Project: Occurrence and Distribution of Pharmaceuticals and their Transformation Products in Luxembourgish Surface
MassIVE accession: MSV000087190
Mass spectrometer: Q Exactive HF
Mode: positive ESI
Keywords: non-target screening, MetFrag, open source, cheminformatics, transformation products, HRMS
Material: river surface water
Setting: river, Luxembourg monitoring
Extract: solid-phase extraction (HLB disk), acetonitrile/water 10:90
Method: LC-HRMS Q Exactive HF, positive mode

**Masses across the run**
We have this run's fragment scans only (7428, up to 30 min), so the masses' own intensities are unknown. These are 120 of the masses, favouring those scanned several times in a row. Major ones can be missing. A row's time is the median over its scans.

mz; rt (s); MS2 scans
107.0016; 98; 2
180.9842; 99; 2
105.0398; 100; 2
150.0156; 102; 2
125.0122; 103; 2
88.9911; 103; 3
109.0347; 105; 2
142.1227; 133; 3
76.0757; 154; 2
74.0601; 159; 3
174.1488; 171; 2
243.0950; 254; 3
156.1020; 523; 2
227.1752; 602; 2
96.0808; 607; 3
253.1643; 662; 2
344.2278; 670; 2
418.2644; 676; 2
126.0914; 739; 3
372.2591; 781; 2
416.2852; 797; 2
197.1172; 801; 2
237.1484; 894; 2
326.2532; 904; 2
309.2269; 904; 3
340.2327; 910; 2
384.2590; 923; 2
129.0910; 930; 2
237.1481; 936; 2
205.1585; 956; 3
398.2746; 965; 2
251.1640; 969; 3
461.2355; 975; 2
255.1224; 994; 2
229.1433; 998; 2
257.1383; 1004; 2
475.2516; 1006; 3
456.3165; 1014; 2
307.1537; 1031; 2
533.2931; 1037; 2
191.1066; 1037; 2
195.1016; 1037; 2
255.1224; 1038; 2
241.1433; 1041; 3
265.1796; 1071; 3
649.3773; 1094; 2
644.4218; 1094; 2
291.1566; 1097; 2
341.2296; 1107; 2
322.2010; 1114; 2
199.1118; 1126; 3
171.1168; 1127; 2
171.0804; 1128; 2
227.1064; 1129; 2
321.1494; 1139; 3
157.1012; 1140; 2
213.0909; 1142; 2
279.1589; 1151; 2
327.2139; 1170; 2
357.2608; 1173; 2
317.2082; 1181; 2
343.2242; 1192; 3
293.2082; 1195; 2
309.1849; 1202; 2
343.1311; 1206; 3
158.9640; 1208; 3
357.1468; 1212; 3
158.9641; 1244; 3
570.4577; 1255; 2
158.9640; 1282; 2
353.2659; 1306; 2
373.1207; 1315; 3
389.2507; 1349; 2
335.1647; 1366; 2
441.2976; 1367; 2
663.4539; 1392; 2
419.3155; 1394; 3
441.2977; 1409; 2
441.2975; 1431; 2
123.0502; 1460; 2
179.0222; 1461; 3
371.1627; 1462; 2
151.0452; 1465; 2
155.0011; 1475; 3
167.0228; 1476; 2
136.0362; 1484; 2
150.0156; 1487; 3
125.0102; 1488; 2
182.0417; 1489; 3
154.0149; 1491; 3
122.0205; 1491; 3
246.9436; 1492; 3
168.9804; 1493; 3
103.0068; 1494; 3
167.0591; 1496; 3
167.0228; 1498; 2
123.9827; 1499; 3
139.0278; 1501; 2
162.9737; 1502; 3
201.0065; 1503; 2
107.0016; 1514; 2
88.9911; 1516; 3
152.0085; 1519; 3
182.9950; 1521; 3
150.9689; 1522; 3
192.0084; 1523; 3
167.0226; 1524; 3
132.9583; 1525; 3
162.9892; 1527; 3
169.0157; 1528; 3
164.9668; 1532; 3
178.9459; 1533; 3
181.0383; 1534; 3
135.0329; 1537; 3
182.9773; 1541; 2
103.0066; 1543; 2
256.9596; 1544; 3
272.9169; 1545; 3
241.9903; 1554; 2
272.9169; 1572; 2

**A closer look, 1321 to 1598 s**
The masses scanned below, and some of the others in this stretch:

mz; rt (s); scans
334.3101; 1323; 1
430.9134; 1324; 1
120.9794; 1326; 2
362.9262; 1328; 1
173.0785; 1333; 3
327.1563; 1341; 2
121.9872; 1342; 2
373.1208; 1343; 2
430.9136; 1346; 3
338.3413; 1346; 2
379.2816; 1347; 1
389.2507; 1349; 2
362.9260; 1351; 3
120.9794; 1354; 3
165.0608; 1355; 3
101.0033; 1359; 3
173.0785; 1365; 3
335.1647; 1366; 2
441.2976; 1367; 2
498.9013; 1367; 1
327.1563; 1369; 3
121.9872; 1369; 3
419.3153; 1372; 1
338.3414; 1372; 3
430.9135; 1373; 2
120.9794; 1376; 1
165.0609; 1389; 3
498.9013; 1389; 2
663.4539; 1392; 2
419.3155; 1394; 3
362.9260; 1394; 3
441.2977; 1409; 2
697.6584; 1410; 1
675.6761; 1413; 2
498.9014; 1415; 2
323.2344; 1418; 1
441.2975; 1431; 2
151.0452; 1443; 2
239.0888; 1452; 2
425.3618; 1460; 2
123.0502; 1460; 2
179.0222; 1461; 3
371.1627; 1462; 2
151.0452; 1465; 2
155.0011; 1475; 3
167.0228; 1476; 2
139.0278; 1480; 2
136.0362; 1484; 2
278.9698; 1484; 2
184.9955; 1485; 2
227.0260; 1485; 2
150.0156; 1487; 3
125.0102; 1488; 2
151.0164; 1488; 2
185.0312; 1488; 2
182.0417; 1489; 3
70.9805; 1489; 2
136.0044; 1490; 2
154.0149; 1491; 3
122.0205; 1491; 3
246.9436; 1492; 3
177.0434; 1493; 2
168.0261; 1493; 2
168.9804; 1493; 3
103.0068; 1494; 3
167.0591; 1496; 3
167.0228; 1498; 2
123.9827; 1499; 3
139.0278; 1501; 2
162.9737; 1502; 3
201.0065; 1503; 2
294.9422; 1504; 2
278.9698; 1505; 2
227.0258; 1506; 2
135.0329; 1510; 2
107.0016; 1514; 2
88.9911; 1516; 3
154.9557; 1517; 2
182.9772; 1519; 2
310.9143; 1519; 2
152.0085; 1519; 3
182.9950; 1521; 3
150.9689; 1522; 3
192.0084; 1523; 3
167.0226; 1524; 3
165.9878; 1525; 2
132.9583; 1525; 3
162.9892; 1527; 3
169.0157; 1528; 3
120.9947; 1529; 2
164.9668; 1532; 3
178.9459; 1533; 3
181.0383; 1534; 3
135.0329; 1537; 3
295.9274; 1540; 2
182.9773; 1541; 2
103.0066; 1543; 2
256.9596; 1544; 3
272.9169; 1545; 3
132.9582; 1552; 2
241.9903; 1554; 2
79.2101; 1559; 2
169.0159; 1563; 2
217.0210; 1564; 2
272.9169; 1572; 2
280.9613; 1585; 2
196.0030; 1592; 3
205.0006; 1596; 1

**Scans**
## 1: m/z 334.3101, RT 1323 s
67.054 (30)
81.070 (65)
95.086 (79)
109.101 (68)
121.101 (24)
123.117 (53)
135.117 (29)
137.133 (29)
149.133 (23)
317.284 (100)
The ion is C22H40NO+. Confidence 1.00.
Fragment ions: m/z 67.054 C5H7+; m/z 81.070 C6H9+; m/z 95.086 C7H11+; m/z 109.101 C8H13+; m/z 121.101 C9H13+; m/z 123.117 C9H15+; m/z 135.117 C10H15+; m/z 137.133 C10H17+; m/z 149.133 C11H17+; m/z 317.284 C22H37O+ (loss of NH3)

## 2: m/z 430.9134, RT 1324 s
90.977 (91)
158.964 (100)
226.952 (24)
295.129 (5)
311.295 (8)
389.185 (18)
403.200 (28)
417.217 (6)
Likely salt cluster ion. Confidence 0.84.

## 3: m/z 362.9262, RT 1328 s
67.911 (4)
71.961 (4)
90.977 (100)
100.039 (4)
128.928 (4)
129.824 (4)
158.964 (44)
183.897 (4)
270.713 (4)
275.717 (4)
Likely salt cluster ion. Confidence 0.65.

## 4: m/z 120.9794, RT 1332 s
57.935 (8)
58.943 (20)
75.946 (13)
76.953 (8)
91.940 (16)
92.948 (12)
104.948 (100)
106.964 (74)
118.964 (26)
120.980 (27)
Likely inorganic or metal-containing ion. Confidence 0.80.

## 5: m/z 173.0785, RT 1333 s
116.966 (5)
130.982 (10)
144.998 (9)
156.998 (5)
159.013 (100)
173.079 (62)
Tentative composition C6H14NaO4+. Another ion of the same compound would help confirm this. Some main peaks are unassigned, so the spectrum may be mixed.

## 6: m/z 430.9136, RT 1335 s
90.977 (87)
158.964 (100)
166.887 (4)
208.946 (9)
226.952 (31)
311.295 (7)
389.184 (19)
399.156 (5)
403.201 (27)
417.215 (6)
Likely salt cluster ion. Confidence 0.84.

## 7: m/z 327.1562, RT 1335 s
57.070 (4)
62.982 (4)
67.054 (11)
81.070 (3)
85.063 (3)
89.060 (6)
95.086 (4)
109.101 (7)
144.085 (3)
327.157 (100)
Tentative composition C18H24NaO4+. Confidence 0.78.
Fragment ions: m/z 57.070 C4H9+; m/z 67.054 C5H7+; m/z 81.070 C6H9+; m/z 95.086 C7H11+; m/z 109.101 C8H13+; m/z 327.157 precursor

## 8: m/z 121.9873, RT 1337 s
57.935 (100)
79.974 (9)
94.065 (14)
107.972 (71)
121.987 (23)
Likely inorganic or metal-containing ion. Confidence 0.80.

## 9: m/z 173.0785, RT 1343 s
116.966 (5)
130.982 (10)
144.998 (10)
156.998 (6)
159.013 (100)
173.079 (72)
Tentative composition C6H14NaO4+. Another ion of the same compound would help confirm this. Some main peaks are unassigned, so the spectrum may be mixed.

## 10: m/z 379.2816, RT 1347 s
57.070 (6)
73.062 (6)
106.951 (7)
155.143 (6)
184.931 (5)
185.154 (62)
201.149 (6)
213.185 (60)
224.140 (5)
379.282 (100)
Likely formula C21H40O4 ([M+Na]+, ion C21H40NaO4+). Confidence 0.95.
Fragment ions: m/z 57.070 C4H9+; m/z 155.143 C10H19O+; m/z 185.154 C11H21O2+; m/z 201.149 C11H21O3+; m/z 213.185 C13H25O2+; m/z 379.282 precursor
Ranked candidates for C21H40O4 [M+Na]+: 3-octanoyloxypropyl decanoate, CCCCCCCCCC(=O)OCCCOC(=O)CCCCCCC: 0.45; 1-octanoyloxypropan-2-yl decanoate, CCCCCCCCCC(=O)OC(C)COC(=O)CCCCCCC: 0.21; 2-octanoyloxypropyl decanoate, CCCCCCCCCC(=O)OCC(C)OC(=O)CCCCCCC: 0.12; not listed: 0.22

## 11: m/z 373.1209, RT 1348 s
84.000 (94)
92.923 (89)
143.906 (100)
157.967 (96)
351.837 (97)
Tentative composition C19H21N2O4S+.

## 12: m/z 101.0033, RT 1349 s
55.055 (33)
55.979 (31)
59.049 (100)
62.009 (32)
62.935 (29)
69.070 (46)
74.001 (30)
The ion is C2H6NaOS+. Another ion of the same compound would help confirm this.

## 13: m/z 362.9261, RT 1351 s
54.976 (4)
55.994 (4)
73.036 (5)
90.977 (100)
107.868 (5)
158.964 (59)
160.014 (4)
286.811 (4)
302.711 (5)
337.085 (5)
Likely salt cluster ion. Confidence 0.65.

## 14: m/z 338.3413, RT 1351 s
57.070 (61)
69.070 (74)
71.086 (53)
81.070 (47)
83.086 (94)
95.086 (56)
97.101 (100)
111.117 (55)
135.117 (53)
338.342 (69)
Likely formula C22H43NO ([M+H]+, ion C22H44NO+). Confidence 0.95. Class: Fatty Acyls.
Fragment ions: m/z 57.070 C4H9+; m/z 69.070 C5H9+; m/z 71.086 C5H11+; m/z 81.070 C6H9+; m/z 83.086 C6H11+; m/z 95.086 C7H11+; m/z 97.101 C7H13+; m/z 111.117 C8H15+; m/z 135.117 C10H15+; m/z 338.342 precursor

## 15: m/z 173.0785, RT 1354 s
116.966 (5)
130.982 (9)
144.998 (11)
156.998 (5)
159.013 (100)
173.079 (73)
Tentative composition C6H14NaO4+. Another ion of the same compound would help confirm this. Some main peaks are unassigned, so the spectrum may be mixed.

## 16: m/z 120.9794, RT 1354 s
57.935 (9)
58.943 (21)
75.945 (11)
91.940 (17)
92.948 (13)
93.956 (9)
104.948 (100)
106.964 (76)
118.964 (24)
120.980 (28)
Likely inorganic or metal-containing ion. Confidence 0.80.

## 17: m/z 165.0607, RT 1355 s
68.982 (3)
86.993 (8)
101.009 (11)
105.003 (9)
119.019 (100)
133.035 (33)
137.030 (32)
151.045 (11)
Likely magnesium adduct ion: MgC4H13O5+. Confidence 0.94.

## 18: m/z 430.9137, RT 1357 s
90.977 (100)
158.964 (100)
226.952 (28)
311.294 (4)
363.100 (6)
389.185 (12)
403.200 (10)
Likely salt cluster ion. Confidence 0.84.

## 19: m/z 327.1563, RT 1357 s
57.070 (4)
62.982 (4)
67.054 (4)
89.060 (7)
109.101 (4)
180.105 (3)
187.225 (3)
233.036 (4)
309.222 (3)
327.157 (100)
Tentative composition C18H24NaO4+. A better scan would help confirm this.

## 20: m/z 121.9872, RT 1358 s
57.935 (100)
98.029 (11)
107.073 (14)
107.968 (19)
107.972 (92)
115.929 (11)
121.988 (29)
Likely inorganic or metal-containing ion. Confidence 0.80.

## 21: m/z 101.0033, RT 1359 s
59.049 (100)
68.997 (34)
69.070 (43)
The ion is C2H6NaOS+. Another ion of the same compound would help confirm this.

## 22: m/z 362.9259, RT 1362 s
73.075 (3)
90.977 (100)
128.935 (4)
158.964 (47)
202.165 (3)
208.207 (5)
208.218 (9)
Likely salt cluster ion. Confidence 0.65.

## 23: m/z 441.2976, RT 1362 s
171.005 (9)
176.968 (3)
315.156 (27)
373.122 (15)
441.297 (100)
Tentatively Diisononyl phthalate, CC(C)CCCCCCOC(=O)c1ccccc1C(=O)OCCCCCCC(C)C or a related isomer (C26H42O4, [M+Na]+). Confidence 0.52. Class: Benzene and substituted derivatives.
Fragment ions: m/z 315.156 C17H24NaO4+; m/z 441.297 precursor
Ranked candidates for C26H42O4 [M+Na]+: Diisononyl phthalate, CC(C)CCCCCCOC(=O)c1ccccc1C(=O)OCCCCCCC(C)C: 0.41; Bis(3,5,5-trimethylhexyl) phthalate, CC(CCOC(=O)c1ccccc1C(=O)OCCC(C)CC(C)(C)C)CC(C)(C)C: 0.08; not listed: 0.51

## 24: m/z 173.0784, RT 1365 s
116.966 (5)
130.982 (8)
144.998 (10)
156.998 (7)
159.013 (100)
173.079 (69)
Tentative composition C6H14NaO4+. Another ion of the same compound would help confirm this. Some main peaks are unassigned, so the spectrum may be mixed.

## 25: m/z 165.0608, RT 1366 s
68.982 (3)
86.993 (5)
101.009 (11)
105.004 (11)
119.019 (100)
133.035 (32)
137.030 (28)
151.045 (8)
Likely magnesium adduct ion: MgC4H13O5+. Confidence 0.94.

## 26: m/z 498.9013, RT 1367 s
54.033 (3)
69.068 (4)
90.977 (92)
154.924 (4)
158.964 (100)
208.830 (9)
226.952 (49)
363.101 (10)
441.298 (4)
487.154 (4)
Likely salt cluster ion. Confidence 0.96.

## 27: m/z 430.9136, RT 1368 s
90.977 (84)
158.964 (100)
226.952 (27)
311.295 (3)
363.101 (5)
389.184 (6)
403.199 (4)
Likely salt cluster ion. Confidence 0.84.

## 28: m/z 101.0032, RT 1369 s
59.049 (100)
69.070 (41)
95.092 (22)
The ion is C2H6NaOS+. Another ion of the same compound would help confirm this.

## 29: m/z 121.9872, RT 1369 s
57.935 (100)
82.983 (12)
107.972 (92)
Likely inorganic or metal-containing ion. A better scan would help confirm this. Confidence 0.78.

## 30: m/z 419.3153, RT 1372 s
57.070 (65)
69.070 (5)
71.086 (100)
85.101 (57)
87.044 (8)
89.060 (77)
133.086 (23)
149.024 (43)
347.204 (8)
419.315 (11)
Comes out with scan 23, and together they fit one molecule, C26H42O4, as [M+Na]+ there and [M+H]+ here. That would make the ion C26H43O4+.
Fragment ions: m/z 57.070 C4H9+; m/z 69.070 C5H9+; m/z 71.086 C5H11+; m/z 85.101 C6H13+; m/z 87.044 C4H7O2+; m/z 149.024 C8H5O3+; m/z 419.315 precursor

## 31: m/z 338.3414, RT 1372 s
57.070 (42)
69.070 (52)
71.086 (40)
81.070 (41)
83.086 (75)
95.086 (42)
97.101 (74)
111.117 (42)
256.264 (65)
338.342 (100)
Likely formula C22H43NO ([M+H]+, ion C22H44NO+). Confidence 0.76.
Fragment ions: m/z 57.070 C4H9+; m/z 69.070 C5H9+; m/z 71.086 C5H11+; m/z 81.070 C6H9+; m/z 83.086 C6H11+; m/z 95.086 C7H11+; m/z 97.101 C7H13+; m/z 111.117 C8H15+; m/z 256.264 C16H34NO+ (loss of C6H10); m/z 338.342 precursor

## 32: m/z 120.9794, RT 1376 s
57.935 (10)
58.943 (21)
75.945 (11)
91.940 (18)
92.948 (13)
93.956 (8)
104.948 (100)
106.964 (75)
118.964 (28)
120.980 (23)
Likely inorganic or metal-containing ion. Confidence 0.80.

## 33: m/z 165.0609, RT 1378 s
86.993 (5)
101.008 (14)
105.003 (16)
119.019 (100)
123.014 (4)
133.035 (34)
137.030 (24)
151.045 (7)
Likely magnesium adduct ion: MgC4H13O5+. Confidence 0.94.

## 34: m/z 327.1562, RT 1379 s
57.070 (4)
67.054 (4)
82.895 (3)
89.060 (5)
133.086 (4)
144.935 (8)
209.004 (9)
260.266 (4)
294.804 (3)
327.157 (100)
Tentative composition C18H24NaO4+. A better scan would help confirm this.

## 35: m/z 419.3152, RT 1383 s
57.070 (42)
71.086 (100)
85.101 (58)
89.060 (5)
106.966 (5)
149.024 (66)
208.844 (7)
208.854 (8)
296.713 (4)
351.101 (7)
Formula candidates: C26H43O4+ 0.77. If right, neutral C26H42O4, [M+H]+. Under C26H43O4+: assigned product ions: 149.024 C8H5O3+, 85.101 C6H13+, 71.086 C5H11+, 57.070 C4H9+.

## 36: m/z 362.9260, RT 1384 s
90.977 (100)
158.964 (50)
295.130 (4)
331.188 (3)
Likely salt cluster ion. A better scan would help confirm this. Confidence 0.92.

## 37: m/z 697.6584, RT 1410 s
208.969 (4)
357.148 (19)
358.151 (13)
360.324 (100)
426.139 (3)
The ion is C44H86N2NaO2+. Another ion of the same compound would help confirm this. Confidence 0.97.
Fragment ions: m/z 360.324 C22H43NNaO+

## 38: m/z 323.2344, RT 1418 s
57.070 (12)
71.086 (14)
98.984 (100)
Likely formula C16H35O4P ([M+H]+, ion C16H36O4P+). Confidence 1.00. Class: Organic phosphoric acids and derivatives.
Fragment ions: m/z 57.070 C4H9+; m/z 71.086 C5H11+; m/z 98.984 H4O4P+

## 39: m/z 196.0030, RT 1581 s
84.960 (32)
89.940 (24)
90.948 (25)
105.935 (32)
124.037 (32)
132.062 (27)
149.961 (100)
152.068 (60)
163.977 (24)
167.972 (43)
Likely iron adduct ion: FeC4H12O5+. Confidence 0.97.

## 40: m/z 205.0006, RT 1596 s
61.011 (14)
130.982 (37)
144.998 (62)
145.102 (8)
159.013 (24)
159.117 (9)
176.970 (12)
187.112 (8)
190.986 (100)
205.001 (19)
Precursor loses C2H4 to 176.970.

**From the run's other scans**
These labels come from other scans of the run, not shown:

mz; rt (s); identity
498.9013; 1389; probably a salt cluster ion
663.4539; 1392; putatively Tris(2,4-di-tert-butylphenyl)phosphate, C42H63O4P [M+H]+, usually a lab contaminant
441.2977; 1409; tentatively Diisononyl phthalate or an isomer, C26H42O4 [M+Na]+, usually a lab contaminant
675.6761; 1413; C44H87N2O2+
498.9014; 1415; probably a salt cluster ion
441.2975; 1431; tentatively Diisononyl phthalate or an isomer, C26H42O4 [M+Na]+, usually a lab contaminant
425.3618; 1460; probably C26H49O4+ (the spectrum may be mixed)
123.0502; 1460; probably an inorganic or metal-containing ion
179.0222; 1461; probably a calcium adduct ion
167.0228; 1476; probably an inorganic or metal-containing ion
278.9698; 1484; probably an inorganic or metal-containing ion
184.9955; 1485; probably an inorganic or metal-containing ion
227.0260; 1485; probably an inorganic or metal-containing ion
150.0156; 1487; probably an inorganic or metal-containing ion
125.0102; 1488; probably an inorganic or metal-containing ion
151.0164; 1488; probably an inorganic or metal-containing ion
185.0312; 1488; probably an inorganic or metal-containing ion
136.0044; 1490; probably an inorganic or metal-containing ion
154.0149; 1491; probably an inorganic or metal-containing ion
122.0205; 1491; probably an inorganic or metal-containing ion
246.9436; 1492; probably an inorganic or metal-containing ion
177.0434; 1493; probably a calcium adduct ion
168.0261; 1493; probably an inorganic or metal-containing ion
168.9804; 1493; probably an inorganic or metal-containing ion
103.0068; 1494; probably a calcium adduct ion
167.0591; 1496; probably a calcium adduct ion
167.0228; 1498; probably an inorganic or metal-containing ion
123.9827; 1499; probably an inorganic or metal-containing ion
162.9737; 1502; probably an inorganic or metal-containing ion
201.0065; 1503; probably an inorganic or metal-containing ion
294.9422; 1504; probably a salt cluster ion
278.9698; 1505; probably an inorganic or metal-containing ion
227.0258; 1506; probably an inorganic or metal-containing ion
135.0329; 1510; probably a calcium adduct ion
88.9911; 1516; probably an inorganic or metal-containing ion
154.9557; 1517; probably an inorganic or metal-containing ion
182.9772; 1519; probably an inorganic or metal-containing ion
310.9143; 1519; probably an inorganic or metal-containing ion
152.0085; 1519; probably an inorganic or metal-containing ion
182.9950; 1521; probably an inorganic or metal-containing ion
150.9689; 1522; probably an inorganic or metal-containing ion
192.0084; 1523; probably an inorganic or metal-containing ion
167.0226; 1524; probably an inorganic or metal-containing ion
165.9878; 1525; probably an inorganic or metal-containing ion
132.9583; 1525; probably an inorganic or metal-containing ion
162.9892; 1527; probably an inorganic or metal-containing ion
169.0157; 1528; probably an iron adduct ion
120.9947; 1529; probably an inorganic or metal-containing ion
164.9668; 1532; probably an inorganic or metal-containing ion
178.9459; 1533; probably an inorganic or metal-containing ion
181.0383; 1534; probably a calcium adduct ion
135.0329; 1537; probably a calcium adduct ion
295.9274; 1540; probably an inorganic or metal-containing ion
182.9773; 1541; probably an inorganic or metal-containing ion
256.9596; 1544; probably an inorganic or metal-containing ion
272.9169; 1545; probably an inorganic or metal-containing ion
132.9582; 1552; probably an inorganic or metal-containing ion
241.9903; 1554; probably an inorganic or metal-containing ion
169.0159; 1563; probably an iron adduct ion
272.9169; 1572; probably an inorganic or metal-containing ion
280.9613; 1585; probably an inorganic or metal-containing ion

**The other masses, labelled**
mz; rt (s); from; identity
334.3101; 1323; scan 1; C22H40NO+
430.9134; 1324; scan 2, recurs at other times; probably a salt cluster ion (perhaps background, or a peak's tail)
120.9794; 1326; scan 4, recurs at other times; probably an inorganic or metal-containing ion (perhaps background, or a peak's tail)
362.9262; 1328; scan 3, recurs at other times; probably a salt cluster ion (perhaps background, or a peak's tail)
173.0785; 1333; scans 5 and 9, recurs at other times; tentatively C6H14NaO4+ (the spectrum may be mixed) (perhaps background, or a peak's tail)
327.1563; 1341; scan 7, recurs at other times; tentatively C18H24NaO4+ (perhaps background, or a peak's tail)
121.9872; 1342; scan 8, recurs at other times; probably an inorganic or metal-containing ion (perhaps background, or a peak's tail)
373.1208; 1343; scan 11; tentatively C19H21N2O4S+
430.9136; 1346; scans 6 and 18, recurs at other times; probably a salt cluster ion (perhaps background, or a peak's tail)
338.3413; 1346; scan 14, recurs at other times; probably C22H43NO [M+H]+ (perhaps background, or a peak's tail)
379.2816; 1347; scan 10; probably C21H40O4 [M+Na]+
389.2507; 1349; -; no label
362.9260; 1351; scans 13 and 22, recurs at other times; probably a salt cluster ion (perhaps background, or a peak's tail)
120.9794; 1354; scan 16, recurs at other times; probably an inorganic or metal-containing ion (perhaps background, or a peak's tail)
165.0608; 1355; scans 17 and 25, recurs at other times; probably a magnesium adduct ion (perhaps background, or a peak's tail)
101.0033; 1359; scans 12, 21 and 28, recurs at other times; probably C2H6NaOS+ (perhaps background, or a peak's tail)
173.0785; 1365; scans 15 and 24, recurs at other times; tentatively C6H14NaO4+ (the spectrum may be mixed) (perhaps background, or a peak's tail)
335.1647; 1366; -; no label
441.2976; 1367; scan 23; tentatively Diisononyl phthalate or an isomer, C26H42O4 [M+Na]+, usually a lab contaminant
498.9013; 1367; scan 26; probably a salt cluster ion
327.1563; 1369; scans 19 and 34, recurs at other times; tentatively C18H24NaO4+ (perhaps background, or a peak's tail)
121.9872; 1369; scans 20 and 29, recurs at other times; probably an inorganic or metal-containing ion (perhaps background, or a peak's tail)
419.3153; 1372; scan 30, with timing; probably [M+H]+ of the molecule that gives 441.2976 (tentatively Diisononyl phthalate or an isomer), usually a lab contaminant
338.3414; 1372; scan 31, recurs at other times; probably C22H43NO [M+H]+ (perhaps background, or a peak's tail)
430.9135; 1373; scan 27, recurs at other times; probably a salt cluster ion (perhaps background, or a peak's tail)
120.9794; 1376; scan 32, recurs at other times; probably an inorganic or metal-containing ion (perhaps background, or a peak's tail)
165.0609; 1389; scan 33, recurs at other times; probably a magnesium adduct ion (perhaps background, or a peak's tail)
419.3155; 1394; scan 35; no label
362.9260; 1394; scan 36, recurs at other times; probably a salt cluster ion (perhaps background, or a peak's tail)
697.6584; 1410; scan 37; probably C44H86N2NaO2+
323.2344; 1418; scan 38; probably C16H35O4P [M+H]+
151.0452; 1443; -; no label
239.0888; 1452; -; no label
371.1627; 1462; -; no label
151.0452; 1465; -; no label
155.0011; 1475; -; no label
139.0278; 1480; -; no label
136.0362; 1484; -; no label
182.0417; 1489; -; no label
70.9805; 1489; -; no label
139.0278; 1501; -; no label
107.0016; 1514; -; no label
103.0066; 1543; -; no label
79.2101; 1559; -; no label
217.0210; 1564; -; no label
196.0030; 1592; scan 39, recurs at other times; probably an iron adduct ion (perhaps background, or a peak's tail)
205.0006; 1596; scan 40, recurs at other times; no label (perhaps background, or a peak's tail)

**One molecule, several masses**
- At 1367 s, 2 masses probably come from one molecule, tentatively Diisononyl phthalate or an isomer (C26H42O4), usually a lab contaminant: 441.2976 [M+Na]+ and 419.3153 [M+H]+.